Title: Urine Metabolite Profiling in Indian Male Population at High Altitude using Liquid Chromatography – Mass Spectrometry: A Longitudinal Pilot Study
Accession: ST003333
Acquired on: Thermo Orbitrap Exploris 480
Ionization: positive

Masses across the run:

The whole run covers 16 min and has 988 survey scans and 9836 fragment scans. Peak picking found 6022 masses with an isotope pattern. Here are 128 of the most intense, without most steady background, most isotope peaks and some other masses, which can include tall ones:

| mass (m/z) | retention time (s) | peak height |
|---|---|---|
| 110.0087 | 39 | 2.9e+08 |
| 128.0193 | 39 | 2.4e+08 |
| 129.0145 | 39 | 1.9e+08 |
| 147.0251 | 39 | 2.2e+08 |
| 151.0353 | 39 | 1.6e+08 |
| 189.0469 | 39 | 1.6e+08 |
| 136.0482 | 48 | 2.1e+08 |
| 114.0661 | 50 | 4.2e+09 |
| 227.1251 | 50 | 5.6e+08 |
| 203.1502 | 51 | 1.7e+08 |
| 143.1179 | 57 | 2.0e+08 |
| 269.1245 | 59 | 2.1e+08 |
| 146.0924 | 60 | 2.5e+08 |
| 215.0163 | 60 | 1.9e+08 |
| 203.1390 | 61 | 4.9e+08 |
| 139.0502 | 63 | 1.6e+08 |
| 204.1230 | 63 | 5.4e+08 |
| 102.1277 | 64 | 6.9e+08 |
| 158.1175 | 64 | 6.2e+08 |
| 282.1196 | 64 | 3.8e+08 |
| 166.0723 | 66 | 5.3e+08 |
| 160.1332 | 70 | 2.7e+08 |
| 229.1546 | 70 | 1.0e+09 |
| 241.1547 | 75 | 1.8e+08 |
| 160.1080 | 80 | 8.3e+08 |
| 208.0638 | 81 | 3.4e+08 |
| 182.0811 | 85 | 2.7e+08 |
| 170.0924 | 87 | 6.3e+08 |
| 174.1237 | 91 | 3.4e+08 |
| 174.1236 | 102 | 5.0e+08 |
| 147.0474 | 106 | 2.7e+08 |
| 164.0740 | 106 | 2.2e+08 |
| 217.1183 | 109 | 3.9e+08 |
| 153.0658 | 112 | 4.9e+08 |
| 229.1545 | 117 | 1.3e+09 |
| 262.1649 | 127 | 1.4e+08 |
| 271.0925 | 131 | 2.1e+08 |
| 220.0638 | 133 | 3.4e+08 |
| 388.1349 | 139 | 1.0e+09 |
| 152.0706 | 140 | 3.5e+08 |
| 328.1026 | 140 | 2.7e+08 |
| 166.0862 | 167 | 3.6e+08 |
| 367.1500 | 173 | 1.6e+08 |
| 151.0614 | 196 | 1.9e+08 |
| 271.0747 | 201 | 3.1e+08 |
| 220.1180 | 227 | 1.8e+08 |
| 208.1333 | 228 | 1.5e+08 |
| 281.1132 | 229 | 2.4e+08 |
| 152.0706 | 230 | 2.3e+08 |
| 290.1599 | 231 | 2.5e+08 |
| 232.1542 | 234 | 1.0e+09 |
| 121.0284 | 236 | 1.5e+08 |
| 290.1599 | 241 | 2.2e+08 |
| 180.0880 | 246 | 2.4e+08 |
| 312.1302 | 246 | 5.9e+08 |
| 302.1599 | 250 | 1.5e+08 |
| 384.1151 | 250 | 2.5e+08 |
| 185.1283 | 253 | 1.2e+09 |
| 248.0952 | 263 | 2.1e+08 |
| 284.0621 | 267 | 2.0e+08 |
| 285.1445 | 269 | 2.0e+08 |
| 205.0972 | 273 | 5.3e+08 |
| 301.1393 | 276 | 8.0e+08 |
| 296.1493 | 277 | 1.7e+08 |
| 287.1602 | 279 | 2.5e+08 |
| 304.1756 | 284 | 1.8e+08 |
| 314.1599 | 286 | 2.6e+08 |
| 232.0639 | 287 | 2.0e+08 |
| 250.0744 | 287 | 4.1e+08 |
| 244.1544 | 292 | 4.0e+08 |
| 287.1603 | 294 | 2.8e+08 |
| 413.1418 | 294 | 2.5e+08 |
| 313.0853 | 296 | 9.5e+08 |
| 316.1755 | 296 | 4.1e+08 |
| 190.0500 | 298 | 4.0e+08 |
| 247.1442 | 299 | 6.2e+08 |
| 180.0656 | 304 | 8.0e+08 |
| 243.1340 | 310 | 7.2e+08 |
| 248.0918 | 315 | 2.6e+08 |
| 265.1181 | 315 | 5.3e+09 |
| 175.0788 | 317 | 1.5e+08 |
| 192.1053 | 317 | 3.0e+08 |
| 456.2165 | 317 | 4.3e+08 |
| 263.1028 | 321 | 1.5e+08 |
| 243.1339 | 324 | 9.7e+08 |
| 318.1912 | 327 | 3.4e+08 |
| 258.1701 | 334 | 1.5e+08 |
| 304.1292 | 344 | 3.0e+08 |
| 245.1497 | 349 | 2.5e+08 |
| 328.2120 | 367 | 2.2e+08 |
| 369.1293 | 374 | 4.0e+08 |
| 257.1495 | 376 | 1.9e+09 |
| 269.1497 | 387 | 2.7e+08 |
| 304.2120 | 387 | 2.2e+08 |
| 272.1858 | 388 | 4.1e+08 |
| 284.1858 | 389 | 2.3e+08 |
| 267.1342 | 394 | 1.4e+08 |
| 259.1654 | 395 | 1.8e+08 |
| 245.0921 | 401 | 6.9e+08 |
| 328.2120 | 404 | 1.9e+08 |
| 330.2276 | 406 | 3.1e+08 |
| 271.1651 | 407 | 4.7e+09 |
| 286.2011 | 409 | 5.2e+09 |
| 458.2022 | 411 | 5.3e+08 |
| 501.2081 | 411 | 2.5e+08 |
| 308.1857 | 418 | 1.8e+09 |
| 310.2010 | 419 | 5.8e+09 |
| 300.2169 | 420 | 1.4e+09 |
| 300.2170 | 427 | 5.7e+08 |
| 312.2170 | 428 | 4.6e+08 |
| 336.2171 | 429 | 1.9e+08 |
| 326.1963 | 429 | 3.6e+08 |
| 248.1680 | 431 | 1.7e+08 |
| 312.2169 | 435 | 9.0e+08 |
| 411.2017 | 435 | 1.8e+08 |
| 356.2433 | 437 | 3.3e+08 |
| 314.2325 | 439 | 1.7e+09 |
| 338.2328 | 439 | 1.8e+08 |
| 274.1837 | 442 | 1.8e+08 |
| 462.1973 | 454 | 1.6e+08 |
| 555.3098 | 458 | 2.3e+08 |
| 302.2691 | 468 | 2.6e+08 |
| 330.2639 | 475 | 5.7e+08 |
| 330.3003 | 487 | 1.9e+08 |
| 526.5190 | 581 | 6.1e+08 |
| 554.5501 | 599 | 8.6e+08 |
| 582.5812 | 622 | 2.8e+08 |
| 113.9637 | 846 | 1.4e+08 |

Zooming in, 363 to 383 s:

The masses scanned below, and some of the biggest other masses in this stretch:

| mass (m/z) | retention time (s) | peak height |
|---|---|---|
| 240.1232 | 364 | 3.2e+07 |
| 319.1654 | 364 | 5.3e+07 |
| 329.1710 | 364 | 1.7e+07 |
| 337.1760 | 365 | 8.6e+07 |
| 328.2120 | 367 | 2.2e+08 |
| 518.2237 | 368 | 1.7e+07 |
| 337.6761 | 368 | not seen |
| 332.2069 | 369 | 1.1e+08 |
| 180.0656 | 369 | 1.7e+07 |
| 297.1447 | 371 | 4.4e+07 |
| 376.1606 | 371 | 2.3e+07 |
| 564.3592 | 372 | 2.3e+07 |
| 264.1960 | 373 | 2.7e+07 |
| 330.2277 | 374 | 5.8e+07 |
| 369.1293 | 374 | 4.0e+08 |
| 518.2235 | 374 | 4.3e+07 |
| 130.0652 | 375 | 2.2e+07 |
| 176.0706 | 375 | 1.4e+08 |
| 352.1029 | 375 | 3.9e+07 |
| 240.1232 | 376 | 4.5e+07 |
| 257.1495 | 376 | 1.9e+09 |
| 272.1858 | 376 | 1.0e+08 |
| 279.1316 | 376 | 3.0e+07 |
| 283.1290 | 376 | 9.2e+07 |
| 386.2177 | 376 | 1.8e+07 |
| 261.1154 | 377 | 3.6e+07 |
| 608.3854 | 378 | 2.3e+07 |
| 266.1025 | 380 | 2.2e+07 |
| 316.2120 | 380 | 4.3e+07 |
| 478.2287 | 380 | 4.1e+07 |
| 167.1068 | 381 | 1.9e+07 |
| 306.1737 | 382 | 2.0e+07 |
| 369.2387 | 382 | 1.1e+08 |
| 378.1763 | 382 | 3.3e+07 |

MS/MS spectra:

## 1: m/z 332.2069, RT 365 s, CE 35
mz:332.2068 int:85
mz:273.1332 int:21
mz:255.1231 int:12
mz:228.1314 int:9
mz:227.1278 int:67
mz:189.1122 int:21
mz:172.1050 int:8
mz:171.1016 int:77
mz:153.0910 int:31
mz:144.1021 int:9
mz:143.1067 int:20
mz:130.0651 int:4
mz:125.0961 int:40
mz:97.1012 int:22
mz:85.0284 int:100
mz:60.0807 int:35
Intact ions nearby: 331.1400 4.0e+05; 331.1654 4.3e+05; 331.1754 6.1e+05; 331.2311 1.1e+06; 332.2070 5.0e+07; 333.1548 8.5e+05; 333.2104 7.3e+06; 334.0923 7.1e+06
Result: CAR 9:1;O2, C16H29NO6, [M+H]+; acylcarnitine by its class-specific fragments.
Assigned peaks: m/z 60.0807 C3H10N+; m/z 85.0284 C4H5O2+; m/z 97.1012 C7H13+; m/z 125.0961 C8H13O+; m/z 130.0651 C9H8N+; m/z 143.1067 C8H15O2+; m/z 144.1021 C7H14NO2+; m/z 153.0910 C9H13O2+; m/z 171.1016 C9H15O3+; m/z 189.1122 C9H17O4+; m/z 227.1278 C12H19O4+; m/z 255.1231 C13H19O5+; m/z 273.1332 C13H21O6+; m/z 332.2068 C16H30NO6+ (precursor)

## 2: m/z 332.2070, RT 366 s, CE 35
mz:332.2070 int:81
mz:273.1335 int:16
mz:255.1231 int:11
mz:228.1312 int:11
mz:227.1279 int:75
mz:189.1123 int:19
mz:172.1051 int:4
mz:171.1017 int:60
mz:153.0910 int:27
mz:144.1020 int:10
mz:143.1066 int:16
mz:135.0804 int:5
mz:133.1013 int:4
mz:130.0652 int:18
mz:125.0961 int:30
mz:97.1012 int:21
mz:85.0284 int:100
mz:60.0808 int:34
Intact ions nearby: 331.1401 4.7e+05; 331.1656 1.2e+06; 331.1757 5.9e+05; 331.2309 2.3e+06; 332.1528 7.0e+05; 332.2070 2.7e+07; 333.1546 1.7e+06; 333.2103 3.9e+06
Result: Level 3: CAR 9:1;O2 | C16H29NO6 | [M+H]+.
Assigned peaks: m/z 60.0808 C3H10N+; m/z 85.0284 C4H5O2+; m/z 97.1012 C7H13+; m/z 125.0961 C8H13O+; m/z 130.0652 C9H8N+; m/z 133.1013 C10H13+; m/z 135.0804 C9H11O+; m/z 143.1066 C8H15O2+; m/z 144.1020 C7H14NO2+; m/z 153.0910 C9H13O2+; m/z 171.1017 C9H15O3+; m/z 189.1123 C9H17O4+; m/z 227.1279 C12H19O4+; m/z 255.1231 C13H19O5+; m/z 273.1335 C13H21O6+; m/z 332.2070 C16H30NO6+ (precursor)

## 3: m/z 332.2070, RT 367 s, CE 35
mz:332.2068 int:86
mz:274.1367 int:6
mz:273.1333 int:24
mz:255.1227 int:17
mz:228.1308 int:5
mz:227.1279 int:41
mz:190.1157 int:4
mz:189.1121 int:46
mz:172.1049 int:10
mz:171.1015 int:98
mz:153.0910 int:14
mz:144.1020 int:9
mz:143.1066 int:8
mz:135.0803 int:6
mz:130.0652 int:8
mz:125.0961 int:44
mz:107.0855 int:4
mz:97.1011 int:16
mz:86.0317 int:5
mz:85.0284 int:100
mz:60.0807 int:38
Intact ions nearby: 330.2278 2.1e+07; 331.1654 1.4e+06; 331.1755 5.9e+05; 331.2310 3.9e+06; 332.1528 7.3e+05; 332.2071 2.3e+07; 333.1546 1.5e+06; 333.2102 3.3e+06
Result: [M+H]+ of CAR 9:1;O2, C16H29NO6 (rule-based lipid annotation).
Assigned peaks: m/z 60.0807 C3H10N+; m/z 85.0284 C4H5O2+; m/z 97.1011 C7H13+; m/z 107.0855 C8H11+; m/z 125.0961 C8H13O+; m/z 130.0652 C9H8N+; m/z 135.0803 C9H11O+; m/z 143.1066 C8H15O2+; m/z 144.1020 C7H14NO2+; m/z 153.0910 C9H13O2+; m/z 171.1015 C9H15O3+; m/z 189.1121 C9H17O4+; m/z 227.1279 C12H19O4+; m/z 255.1227 C13H19O5+; m/z 273.1333 C13H21O6+; m/z 332.2068 C16H30NO6+ (precursor)

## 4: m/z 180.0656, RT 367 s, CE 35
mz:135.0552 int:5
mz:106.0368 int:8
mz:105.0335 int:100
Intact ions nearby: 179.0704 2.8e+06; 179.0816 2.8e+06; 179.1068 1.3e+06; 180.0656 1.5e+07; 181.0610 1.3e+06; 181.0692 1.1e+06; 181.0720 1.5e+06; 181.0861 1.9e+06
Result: The ion is C9H10NO3+. Estimated probability 1.00. Likely class: Benzene and substituted derivatives.
Assigned peaks: m/z 105.0335 C7H5O+

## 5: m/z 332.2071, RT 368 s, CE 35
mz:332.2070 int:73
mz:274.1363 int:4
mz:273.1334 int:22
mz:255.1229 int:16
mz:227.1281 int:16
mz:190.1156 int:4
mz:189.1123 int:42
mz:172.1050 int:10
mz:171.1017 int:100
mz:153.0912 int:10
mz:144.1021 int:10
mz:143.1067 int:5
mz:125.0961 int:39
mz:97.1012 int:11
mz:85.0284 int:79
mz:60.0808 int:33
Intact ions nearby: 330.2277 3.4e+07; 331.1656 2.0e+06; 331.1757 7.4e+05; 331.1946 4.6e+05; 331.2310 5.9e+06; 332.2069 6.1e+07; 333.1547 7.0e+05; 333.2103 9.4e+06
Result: Fragments are those of a acylcarnitine. Mass fits CAR 9:1;O2, C16H29NO6, as [M+H]+. Only the carbons, unsaturation and extra oxygens of the chain are known.
Assigned peaks: m/z 60.0808 C3H10N+; m/z 85.0284 C4H5O2+; m/z 97.1012 C7H13+; m/z 125.0961 C8H13O+; m/z 143.1067 C8H15O2+; m/z 144.1021 C7H14NO2+; m/z 153.0912 C9H13O2+; m/z 171.1017 C9H15O3+; m/z 189.1123 C9H17O4+; m/z 227.1281 C12H19O4+; m/z 255.1229 C13H19O5+; m/z 273.1334 C13H21O6+; m/z 332.2070 C16H30NO6+ (precursor)

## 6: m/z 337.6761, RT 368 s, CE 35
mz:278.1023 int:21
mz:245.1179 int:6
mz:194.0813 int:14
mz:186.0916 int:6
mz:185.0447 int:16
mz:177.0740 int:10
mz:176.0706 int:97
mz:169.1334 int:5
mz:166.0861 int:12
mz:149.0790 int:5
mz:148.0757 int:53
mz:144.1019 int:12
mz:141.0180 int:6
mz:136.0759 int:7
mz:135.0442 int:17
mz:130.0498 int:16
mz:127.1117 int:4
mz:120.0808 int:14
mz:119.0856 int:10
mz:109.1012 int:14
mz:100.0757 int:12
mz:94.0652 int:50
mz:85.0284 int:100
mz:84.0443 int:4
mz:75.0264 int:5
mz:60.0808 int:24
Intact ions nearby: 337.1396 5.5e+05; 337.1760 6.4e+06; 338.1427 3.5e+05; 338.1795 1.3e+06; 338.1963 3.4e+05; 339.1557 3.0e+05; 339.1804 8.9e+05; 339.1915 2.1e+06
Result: By mass alone: 136.0759 C8H10NO+, 130.0498 C5H8NO3+, 120.0808 C8H10N+, 119.0856 C9H11+, 109.1012 C8H13+, 100.0757 C5H10NO+, 94.0652 C6H8N+, 85.0284 C4H5O2+, 60.0808 C3H10N+. Possible markers: 85.0284 (the acylcarnitine marker).

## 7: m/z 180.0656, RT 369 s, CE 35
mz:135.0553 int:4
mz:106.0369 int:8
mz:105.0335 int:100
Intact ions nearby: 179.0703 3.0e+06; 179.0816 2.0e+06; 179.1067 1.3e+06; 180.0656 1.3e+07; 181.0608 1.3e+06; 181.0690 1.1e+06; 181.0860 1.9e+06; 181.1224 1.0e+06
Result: The ion is C9H10NO3+. Estimated probability 1.00.
Assigned peaks: m/z 105.0335 C7H5O+

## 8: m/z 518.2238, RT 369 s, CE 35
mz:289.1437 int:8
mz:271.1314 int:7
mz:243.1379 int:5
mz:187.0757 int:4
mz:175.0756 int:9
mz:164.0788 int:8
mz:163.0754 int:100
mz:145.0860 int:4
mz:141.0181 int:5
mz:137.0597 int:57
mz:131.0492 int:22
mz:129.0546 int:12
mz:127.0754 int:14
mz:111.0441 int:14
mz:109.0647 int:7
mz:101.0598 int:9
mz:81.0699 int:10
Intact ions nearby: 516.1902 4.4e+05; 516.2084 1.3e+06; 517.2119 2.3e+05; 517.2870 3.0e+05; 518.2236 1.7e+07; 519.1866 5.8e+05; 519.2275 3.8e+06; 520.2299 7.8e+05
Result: Likely formula C23H32O12 ([M+NH4]+, ion C23H36NO12+). Estimated probability 0.93.
Assigned peaks: m/z 81.0699 C6H9+; m/z 101.0598 C5H9O2+; m/z 109.0647 C7H9O+; m/z 111.0441 C6H7O2+; m/z 127.0754 C7H11O2+; m/z 129.0546 C6H9O3+; m/z 131.0492 C9H7O+; m/z 137.0597 C8H9O2+; m/z 141.0181 C6H5O4+; m/z 145.0860 C7H13O3+; m/z 163.0754 C10H11O2+; m/z 175.0756 C11H11O2+; m/z 187.0757 C12H11O2+; m/z 243.1379 C16H19O2+; m/z 289.1437 C17H21O4+

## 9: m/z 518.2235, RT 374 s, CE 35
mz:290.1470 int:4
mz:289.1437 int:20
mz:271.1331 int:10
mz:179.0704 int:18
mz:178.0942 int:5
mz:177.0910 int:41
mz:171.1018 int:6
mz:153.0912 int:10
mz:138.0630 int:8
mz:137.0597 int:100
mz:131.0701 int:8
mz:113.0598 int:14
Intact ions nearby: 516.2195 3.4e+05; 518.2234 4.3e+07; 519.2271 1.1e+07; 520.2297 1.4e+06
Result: Likely formula C23H32O12 ([M+NH4]+, ion C23H36NO12+). Estimated probability 0.98.
Assigned peaks: m/z 113.0598 C6H9O2+; m/z 131.0701 C6H11O3+; m/z 137.0597 C8H9O2+; m/z 153.0912 C9H13O2+; m/z 171.1018 C9H15O3+; m/z 177.0910 C11H13O2+; m/z 179.0704 C10H11O3+; m/z 271.1331 C17H19O3+; m/z 289.1437 C17H21O4+

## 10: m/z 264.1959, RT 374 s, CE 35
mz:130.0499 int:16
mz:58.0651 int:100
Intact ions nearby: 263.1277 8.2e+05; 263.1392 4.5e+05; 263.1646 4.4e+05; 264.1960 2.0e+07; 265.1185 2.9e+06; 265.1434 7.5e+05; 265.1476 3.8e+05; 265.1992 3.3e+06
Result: The ion is C16H26NO2+. Estimated probability 0.98.
Assigned peaks: m/z 58.0651 C3H8N+

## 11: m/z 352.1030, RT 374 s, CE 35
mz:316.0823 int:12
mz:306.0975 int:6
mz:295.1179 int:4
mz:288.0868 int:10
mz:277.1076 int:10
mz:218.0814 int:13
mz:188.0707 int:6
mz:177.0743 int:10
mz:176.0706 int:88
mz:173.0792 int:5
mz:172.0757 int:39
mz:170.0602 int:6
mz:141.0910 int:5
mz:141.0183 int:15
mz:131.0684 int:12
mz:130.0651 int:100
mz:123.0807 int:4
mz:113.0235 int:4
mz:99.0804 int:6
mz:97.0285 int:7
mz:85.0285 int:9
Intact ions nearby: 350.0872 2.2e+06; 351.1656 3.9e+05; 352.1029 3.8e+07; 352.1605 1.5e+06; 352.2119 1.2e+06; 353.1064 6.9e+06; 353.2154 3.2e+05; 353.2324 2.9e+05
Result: Likely formula C16H17NO8 ([M+H]+, ion C16H18NO8+). Estimated probability 0.98.
Ranked candidates for C16H17NO8 [M+H]+: O=C(O)Cc1cn(C2OC(C(=O)O)C(O)C(O)C2O)c2ccccc12 (in silico): 0.19; Indolylacetylglucuronide, O=C(Cc1c[nH]c2ccccc12)OC1OC(C(=O)O)C(O)C(O)C1O: 0.04; other: 0.77
Assigned peaks: m/z 85.0285 C4H5O2+; m/z 97.0285 C5H5O2+; m/z 99.0804 C6H11O+; m/z 113.0235 C5H5O3+; m/z 123.0807 C8H11O+; m/z 130.0651 C9H8N+; m/z 141.0183 C6H5O4+; m/z 141.0910 C8H13O2+; m/z 170.0602 C11H8NO+; m/z 172.0757 C11H10NO+; m/z 176.0706 C10H10NO2+; m/z 188.0707 C11H10NO2+; m/z 218.0814 C12H12NO3+; m/z 277.1076 C15H17O5+; m/z 288.0868 C15H14NO5+; m/z 306.0975 C15H16NO6+; m/z 316.0823 C16H14NO6+

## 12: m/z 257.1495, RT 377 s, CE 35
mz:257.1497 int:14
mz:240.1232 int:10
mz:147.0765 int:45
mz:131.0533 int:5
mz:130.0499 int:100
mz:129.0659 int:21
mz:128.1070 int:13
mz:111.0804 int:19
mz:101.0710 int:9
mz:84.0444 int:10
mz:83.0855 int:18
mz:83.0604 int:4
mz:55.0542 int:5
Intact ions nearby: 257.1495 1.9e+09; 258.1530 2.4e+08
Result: Likely formula C12H20N2O4 ([M+H]+, ion C12H21N2O4+). Estimated probability 0.74. Likely class: Carboxylic acids and derivatives.
Ranked candidates for C12H20N2O4 [M+H]+: N(2)-[(2E)-3-methylhex-2-enoyl]-glutamine, CCCC(C)=CC(=O)NC(CCC(N)=O)C(=O)O: 0.17; 5-amino-2-(hept-2-enoylamino)-5-oxopentanoic acid, CCCCC=CC(=O)NC(CCC(N)=O)C(=O)O (in silico): 0.06; other: 0.77
Assigned peaks: m/z 55.0542 C4H7+; m/z 83.0604 C4H7N2+; m/z 83.0855 C6H11+; m/z 84.0444 C4H6NO+; m/z 101.0710 C4H9N2O+; m/z 111.0804 C7H11O+; m/z 128.1070 C7H14NO+; m/z 129.0659 C5H9N2O2+; m/z 130.0499 C5H8NO3+; m/z 147.0765 C5H11N2O3+; m/z 240.1232 C12H18NO4+; m/z 257.1497 C12H21N2O4+ (precursor)

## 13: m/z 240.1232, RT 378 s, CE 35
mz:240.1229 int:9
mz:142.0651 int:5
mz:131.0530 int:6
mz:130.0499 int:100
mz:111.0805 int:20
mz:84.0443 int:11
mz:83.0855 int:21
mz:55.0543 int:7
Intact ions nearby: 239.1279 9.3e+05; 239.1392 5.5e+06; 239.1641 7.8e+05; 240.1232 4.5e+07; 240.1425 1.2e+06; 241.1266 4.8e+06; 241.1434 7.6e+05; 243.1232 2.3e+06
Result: Appears at about the same time as scan 12, and together they fit one molecule, C12H20N2O4, as [M+H]+ there and [M+H-NH3]+ here. That would make the ion C12H18NO4+.
Assigned peaks: m/z 55.0543 C4H7+; m/z 83.0855 C6H11+; m/z 84.0443 C4H6NO+; m/z 111.0805 C7H11O+; m/z 130.0499 C5H8NO3+; m/z 240.1229 C12H18NO4+ (precursor)

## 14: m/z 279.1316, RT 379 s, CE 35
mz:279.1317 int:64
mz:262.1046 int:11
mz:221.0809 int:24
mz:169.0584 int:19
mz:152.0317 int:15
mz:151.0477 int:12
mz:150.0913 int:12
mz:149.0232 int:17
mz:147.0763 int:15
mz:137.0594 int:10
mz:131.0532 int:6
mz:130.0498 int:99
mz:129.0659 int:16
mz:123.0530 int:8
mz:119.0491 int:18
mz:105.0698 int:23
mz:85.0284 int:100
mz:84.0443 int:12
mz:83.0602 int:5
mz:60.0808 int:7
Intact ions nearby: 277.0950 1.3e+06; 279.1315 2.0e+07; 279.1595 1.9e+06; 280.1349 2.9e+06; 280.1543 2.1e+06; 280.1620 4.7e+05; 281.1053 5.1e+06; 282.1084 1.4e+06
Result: Elutes with scan 12, and the two masses fit one molecule, C12H20N2O4, as [M+H]+ there and [M+Na]+ here. That would make the ion C12H20N2NaO4+.
Ranked candidates for C12H20N2O4 [M+Na]+: 5-amino-2-(hept-2-enoylamino)-5-oxopentanoic acid, CCCCC=CC(=O)NC(CCC(N)=O)C(=O)O (in silico): 0.11; other: 0.89
Assigned peaks: m/z 60.0808 C3H10N+; m/z 83.0602 C4H7N2+; m/z 84.0443 C4H6NO+; m/z 85.0284 C4H5O2+; m/z 105.0698 C8H9+; m/z 119.0491 C8H7O+; m/z 123.0530 C4H8N2NaO+; m/z 129.0659 C5H9N2O2+; m/z 130.0498 C5H8NO3+; m/z 137.0594 C8H9O2+; m/z 147.0763 C5H11N2O3+; m/z 149.0232 C8H5O3+; m/z 150.0913 C9H12NO+; m/z 151.0477 C5H8N2NaO2+; m/z 152.0317 C5H7NNaO3+; m/z 169.0584 C5H10N2NaO3+; m/z 262.1046 C12H17NNaO4+; m/z 279.1317 C12H20N2NaO4+ (precursor)

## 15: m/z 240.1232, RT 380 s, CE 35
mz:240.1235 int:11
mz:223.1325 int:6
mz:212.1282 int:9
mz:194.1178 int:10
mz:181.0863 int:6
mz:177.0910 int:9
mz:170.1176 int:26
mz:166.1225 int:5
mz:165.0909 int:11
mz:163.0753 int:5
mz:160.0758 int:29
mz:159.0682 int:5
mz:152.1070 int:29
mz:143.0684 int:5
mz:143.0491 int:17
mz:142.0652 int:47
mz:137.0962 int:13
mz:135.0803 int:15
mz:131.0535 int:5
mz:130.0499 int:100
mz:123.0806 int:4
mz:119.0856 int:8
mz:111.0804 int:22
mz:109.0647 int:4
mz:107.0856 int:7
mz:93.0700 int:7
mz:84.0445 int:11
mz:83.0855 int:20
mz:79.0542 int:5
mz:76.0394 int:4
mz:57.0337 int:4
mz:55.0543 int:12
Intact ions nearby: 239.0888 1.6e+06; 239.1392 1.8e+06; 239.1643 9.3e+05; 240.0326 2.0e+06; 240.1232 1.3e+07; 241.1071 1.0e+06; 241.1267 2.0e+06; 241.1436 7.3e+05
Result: Comes out with scan 12, and together they fit one molecule, C12H20N2O4, as [M+H]+ there and [M+H-NH3]+ here. That would make the ion C12H18NO4+.
Assigned peaks: m/z 55.0543 C4H7+; m/z 57.0337 C3H5O+; m/z 76.0394 C2H6NO2+; m/z 79.0542 C6H7+; m/z 83.0855 C6H11+; m/z 84.0445 C4H6NO+; m/z 93.0700 C7H9+; m/z 107.0856 C8H11+; m/z 109.0647 C7H9O+; m/z 111.0804 C7H11O+; m/z 119.0856 C9H11+; m/z 123.0806 C8H11O+; m/z 130.0499 C5H8NO3+; m/z 135.0803 C9H11O+; m/z 137.0962 C9H13O+; m/z 142.0652 C10H8N+; m/z 143.0491 C10H7O+; m/z 152.1070 C9H14NO+; m/z 160.0758 C10H10NO+; m/z 163.0753 C10H11O2+; m/z 165.0909 C10H13O2+; m/z 166.1225 C10H16NO+; m/z 170.1176 C9H16NO2+; m/z 177.0910 C11H13O2+; m/z 181.0863 C10H13O3+; m/z 194.1178 C11H16NO2+; m/z 212.1282 C11H18NO3+; m/z 240.1235 C12H18NO4+ (precursor)

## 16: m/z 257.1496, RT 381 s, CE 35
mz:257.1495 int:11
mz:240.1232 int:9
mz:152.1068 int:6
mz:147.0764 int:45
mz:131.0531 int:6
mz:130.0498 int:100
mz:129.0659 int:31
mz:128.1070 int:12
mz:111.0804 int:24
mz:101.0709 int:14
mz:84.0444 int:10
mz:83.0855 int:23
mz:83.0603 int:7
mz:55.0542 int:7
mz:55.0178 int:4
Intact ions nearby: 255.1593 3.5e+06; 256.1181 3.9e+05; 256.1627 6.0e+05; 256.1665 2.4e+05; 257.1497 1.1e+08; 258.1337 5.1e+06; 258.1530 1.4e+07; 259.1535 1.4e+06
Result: Likely formula C12H20N2O4 ([M+H]+, ion C12H21N2O4+). Estimated probability 0.74. Likely class: Carboxylic acids and derivatives.
Ranked candidates for C12H20N2O4 [M+H]+: N(2)-[(2E)-3-methylhex-2-enoyl]-glutamine, CCCC(C)=CC(=O)NC(CCC(N)=O)C(=O)O: 0.17; 5-amino-2-(hept-2-enoylamino)-5-oxopentanoic acid, CCCCC=CC(=O)NC(CCC(N)=O)C(=O)O (in silico): 0.06; other: 0.77
Assigned peaks: m/z 55.0178 C3H3O+; m/z 55.0542 C4H7+; m/z 83.0603 C4H7N2+; m/z 83.0855 C6H11+; m/z 84.0444 C4H6NO+; m/z 101.0709 C4H9N2O+; m/z 111.0804 C7H11O+; m/z 128.1070 C7H14NO+; m/z 129.0659 C5H9N2O2+; m/z 130.0498 C5H8NO3+; m/z 147.0764 C5H11N2O3+; m/z 152.1068 C9H14NO+; m/z 240.1232 C12H18NO4+; m/z 257.1495 C12H21N2O4+ (precursor)

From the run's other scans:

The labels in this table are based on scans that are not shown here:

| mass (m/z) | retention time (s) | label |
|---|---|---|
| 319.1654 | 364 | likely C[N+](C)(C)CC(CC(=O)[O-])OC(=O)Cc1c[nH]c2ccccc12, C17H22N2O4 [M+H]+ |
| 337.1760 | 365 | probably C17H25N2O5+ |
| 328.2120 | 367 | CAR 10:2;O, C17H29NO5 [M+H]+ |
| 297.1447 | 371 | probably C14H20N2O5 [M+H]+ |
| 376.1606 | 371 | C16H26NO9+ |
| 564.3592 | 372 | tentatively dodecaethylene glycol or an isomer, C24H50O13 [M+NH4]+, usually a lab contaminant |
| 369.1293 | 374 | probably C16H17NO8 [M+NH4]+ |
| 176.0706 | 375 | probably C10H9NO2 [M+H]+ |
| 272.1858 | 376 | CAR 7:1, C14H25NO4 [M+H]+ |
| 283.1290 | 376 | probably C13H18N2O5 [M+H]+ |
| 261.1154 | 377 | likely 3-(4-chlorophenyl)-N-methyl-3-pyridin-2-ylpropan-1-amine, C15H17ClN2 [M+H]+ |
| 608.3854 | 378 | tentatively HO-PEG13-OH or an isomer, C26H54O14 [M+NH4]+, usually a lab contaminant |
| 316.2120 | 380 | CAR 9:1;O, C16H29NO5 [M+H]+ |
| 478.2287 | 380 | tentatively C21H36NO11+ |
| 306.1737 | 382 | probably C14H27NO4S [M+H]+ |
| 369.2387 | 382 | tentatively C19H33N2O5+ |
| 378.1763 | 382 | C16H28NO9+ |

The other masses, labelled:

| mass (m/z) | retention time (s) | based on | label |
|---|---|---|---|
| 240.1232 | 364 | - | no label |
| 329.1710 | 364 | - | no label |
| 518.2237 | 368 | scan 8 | probably C23H32O12 [M+NH4]+ |
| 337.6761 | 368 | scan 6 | no label |
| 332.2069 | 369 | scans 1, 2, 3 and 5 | CAR 9:1;O2, C16H29NO6 [M+H]+ |
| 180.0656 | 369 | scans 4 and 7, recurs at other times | C9H10NO3+ (perhaps background, or a peak's tail) |
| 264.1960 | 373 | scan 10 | C16H26NO2+ |
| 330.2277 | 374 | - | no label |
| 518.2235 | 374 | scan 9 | probably C23H32O12 [M+NH4]+ |
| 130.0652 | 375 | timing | probably an in-source fragment of the molecule that gives 352.1029 (C16H17NO8) |
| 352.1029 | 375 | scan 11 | probably C16H17NO8 [M+H]+ |
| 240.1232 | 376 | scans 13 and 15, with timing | probably [M+H-NH3]+ of the molecule that gives 257.1495 (C12H20N2O4) |
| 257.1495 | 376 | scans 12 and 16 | probably C12H20N2O4 [M+H]+ |
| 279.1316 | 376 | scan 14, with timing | probably [M+Na]+ of the molecule that gives 257.1495 (C12H20N2O4) |
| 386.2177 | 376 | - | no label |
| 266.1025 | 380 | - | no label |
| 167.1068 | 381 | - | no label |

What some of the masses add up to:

- At 375 s, 2 masses probably come from one molecule, C16H17NO8: 352.1029 [M+H]+ and 130.0652 fragment.
- At 376 s, 3 masses probably come from one molecule, C12H20N2O4: 257.1495 [M+H]+, 279.1316 [M+Na]+ and 240.1232 [M+H-NH3]+.